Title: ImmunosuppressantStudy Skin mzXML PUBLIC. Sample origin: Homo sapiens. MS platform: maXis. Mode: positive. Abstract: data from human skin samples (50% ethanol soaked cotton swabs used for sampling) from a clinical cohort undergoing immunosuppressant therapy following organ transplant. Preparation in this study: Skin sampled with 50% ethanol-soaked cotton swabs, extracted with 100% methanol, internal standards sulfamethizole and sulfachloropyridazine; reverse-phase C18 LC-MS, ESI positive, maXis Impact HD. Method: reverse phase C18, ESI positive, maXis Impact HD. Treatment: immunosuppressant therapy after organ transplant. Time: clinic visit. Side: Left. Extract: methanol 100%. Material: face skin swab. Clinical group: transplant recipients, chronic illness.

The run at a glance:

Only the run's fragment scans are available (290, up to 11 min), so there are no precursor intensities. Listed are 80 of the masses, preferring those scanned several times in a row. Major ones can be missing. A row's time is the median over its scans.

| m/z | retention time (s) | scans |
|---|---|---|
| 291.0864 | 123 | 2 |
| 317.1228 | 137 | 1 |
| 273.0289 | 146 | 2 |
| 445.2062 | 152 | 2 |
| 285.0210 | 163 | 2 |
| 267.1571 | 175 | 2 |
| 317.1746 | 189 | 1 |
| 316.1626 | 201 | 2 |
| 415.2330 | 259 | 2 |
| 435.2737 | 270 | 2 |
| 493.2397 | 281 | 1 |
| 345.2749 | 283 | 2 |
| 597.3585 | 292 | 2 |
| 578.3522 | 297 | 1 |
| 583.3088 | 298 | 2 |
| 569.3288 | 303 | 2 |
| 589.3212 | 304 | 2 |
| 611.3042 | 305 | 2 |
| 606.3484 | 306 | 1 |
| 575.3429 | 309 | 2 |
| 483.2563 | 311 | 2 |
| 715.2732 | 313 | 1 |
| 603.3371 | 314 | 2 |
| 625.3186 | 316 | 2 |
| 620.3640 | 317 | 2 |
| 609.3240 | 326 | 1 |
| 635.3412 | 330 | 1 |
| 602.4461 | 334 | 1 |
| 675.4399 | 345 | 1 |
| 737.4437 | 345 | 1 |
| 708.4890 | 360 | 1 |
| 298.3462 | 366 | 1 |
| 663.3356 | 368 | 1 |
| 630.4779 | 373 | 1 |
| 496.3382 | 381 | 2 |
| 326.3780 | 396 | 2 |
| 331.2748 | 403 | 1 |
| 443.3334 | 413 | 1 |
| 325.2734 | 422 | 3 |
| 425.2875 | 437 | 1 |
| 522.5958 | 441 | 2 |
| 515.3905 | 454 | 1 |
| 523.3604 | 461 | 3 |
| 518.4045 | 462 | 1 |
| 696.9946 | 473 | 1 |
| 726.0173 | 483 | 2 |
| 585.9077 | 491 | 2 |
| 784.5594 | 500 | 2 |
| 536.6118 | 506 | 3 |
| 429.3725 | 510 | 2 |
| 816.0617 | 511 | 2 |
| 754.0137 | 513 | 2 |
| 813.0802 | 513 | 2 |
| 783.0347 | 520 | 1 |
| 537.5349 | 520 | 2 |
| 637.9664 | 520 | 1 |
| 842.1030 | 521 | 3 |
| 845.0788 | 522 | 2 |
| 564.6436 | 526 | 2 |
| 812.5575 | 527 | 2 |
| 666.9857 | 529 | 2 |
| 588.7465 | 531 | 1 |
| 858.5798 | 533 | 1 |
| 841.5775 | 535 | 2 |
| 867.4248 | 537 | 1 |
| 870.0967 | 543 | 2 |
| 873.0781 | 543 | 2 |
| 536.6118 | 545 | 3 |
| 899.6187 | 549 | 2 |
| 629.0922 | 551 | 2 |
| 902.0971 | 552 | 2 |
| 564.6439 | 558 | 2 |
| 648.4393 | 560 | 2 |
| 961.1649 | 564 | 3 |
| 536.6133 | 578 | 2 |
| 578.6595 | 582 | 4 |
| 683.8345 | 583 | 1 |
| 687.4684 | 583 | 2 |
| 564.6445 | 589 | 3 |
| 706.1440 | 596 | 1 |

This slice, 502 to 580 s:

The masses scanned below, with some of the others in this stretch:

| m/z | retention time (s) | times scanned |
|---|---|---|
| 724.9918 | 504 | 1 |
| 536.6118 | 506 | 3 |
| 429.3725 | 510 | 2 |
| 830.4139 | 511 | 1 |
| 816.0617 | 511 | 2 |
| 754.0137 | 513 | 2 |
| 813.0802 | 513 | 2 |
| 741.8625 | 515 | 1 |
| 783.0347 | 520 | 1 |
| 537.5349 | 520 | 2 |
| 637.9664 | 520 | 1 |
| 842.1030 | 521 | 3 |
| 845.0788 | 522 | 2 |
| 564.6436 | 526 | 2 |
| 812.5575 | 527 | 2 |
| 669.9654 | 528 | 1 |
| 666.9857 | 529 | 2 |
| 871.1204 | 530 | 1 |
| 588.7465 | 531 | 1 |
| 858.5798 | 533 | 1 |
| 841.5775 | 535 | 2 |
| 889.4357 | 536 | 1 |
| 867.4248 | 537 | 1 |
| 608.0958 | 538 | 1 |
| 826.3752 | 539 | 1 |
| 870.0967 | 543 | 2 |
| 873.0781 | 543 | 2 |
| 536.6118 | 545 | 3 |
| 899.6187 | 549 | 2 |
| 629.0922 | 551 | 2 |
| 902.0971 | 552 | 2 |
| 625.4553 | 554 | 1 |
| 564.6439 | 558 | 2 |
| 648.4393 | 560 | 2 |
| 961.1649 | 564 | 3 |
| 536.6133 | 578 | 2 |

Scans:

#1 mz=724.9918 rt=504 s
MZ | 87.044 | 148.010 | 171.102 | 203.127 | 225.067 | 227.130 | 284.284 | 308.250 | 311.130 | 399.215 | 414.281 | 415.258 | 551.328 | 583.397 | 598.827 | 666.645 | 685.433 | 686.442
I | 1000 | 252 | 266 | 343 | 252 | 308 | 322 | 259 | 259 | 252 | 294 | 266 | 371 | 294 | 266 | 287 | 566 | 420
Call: By mass alone: 171.102 C9H15O3+, 87.044 C4H7O2+. No formula scored well. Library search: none.

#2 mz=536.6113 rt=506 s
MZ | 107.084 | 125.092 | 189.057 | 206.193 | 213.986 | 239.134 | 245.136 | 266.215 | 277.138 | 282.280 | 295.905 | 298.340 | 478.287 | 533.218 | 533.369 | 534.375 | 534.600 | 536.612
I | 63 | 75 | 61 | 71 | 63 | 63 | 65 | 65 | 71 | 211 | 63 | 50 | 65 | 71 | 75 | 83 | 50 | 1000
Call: Tentative composition C37H78N+. This scan alone may not settle the call.

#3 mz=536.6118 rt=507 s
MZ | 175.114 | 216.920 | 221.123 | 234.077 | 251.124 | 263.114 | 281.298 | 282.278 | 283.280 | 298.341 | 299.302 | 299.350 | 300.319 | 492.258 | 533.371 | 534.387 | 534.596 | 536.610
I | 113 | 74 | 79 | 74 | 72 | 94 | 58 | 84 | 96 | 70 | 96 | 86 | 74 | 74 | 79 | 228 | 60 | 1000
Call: Tentative composition C37H78N+. This scan alone may not settle the call.

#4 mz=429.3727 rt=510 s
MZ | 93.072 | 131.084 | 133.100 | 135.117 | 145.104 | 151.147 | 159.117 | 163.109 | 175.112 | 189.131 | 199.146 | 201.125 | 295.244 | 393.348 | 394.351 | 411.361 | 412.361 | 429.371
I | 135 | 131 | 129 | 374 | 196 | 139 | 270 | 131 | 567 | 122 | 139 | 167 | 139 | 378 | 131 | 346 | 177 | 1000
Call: Composition C29H49O2+; not identified further. This scan alone may not settle the call.

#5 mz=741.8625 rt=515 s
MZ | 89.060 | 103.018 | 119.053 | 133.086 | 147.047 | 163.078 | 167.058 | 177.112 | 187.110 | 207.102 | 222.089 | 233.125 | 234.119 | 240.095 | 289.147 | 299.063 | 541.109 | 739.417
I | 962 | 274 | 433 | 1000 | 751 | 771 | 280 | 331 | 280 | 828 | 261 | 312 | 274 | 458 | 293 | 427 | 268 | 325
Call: By mass alone: 89.060 C4H9O2+. Possible markers: 89.060 (polyethylene glycol unit). No formula scored well. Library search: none.

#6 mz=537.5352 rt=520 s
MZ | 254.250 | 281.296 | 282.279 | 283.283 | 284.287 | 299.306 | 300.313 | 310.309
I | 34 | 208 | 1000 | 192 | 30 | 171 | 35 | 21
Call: Tentatively N-[2-(hexadecanoylamino)ethyl]hexadecanamide, CCCCCCCCCCCCCCCC(=O)NCCNC(=O)CCCCCCCCCCCCCCC or a related isomer (C34H68N2O2, [M+H]+). Estimated probability 0.68. Class: Fatty Acyls.
Annotated peaks: 299.306: C18H39N2O+ | 282.279: C18H36NO+ | 281.296: C18H37N2+

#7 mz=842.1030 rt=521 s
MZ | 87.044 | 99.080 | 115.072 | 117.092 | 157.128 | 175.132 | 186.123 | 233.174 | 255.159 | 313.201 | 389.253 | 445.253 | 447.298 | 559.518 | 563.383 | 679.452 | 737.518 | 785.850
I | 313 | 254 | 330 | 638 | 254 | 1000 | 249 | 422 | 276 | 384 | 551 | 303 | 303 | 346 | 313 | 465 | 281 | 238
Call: By mass alone: 117.092 C6H13O2+, 87.044 C4H7O2+. No formula scored well. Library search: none.

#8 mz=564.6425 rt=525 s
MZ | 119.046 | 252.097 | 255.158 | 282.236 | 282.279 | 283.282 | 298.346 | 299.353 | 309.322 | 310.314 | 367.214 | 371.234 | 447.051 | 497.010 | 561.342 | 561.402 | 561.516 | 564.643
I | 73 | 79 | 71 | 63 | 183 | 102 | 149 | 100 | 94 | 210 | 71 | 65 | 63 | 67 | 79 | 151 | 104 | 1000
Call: Tentative composition C39H82N+. This scan alone may not settle the call.

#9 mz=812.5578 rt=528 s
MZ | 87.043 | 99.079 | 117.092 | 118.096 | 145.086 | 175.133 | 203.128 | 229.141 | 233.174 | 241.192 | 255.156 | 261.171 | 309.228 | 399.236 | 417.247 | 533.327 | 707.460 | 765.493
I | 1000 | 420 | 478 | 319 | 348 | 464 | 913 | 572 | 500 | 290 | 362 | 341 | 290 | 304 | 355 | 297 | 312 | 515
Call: By mass alone: 117.092 C6H13O2+, 87.043 C4H7O2+. No formula scored well. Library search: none.

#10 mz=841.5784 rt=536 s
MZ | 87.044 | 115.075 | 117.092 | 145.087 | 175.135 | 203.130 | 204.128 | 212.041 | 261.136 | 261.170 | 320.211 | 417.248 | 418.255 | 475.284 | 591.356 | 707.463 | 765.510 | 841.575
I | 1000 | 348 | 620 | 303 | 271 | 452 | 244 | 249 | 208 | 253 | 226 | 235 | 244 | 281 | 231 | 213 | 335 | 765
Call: By mass alone: 117.092 C6H13O2+, 87.044 C4H7O2+. No formula scored well. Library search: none.

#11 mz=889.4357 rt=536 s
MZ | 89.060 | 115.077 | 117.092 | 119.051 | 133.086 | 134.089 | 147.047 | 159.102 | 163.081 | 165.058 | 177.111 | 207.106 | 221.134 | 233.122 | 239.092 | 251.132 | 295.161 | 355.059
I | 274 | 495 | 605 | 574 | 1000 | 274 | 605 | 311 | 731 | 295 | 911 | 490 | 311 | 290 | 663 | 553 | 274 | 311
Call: By mass alone: 117.092 C6H13O2+, 89.060 C4H9O2+. Possible markers: 89.060 (polyethylene glycol unit). No formula scored well. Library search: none.

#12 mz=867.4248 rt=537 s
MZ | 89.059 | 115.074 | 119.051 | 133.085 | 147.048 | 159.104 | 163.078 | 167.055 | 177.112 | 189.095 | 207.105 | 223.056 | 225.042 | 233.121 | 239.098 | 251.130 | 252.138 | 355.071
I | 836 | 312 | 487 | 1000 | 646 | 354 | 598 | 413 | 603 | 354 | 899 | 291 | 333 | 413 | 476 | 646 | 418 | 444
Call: By mass alone: 89.059 C4H9O2+. Possible markers: 89.059 (polyethylene glycol unit). No formula scored well. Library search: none.

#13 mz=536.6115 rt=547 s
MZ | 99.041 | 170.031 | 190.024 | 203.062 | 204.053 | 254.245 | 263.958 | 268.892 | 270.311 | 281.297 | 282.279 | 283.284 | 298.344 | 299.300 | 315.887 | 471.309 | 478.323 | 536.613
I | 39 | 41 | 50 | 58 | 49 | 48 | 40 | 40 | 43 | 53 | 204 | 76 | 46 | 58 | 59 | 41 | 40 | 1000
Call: Tentative composition C37H78N+. This scan alone may not settle the call.

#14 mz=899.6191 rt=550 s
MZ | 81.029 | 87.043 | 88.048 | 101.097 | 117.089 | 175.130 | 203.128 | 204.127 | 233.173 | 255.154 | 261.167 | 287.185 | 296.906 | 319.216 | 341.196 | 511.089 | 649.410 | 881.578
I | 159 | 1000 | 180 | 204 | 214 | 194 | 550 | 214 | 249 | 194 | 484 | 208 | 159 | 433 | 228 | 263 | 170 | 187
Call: By mass alone: 101.097 C6H13O+, 87.043 C4H7O2+. No formula scored well. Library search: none.

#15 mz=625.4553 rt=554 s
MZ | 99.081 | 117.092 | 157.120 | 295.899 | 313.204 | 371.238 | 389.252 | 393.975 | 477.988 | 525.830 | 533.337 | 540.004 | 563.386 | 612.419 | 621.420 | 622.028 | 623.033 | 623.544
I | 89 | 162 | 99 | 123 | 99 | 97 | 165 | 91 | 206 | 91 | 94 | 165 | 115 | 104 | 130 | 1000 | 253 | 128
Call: By mass alone: 117.092 C6H13O2+. No formula scored well. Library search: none.

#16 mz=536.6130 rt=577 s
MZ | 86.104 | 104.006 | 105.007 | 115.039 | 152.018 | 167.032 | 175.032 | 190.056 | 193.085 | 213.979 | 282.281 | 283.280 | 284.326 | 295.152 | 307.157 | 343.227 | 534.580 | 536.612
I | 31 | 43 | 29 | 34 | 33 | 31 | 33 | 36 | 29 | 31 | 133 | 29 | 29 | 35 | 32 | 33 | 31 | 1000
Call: Tentative composition C37H78N+.

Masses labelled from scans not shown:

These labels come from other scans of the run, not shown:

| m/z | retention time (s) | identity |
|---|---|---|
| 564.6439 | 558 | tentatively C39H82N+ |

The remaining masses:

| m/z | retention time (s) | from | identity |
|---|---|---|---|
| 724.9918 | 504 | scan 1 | unknown |
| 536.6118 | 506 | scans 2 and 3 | tentatively C37H78N+ |
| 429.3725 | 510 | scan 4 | probably C29H49O2+ |
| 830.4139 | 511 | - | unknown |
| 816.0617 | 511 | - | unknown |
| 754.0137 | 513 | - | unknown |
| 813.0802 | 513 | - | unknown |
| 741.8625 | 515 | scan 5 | unknown |
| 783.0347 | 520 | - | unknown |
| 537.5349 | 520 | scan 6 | tentatively N-[2-(hexadecanoylamino)ethyl]hexadecanamide or an isomer, C34H68N2O2 [M+H]+, usually a lab contaminant |
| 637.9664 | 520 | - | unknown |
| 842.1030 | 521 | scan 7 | unknown |
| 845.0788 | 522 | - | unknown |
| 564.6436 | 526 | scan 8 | tentatively C39H82N+ |
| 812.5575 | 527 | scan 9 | unknown |
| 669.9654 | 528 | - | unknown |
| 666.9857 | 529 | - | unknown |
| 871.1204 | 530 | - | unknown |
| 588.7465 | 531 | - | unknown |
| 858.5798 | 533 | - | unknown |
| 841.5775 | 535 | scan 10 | unknown |
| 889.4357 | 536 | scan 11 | unknown |
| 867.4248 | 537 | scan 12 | unknown |
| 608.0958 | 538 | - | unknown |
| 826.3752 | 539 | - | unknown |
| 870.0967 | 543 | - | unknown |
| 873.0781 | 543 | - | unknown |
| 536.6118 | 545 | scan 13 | tentatively C37H78N+ |
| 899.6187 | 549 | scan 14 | unknown |
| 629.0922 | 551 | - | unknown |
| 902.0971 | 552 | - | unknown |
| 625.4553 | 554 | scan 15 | unknown |
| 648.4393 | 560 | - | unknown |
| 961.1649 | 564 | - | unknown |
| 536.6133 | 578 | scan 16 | tentatively C37H78N+ |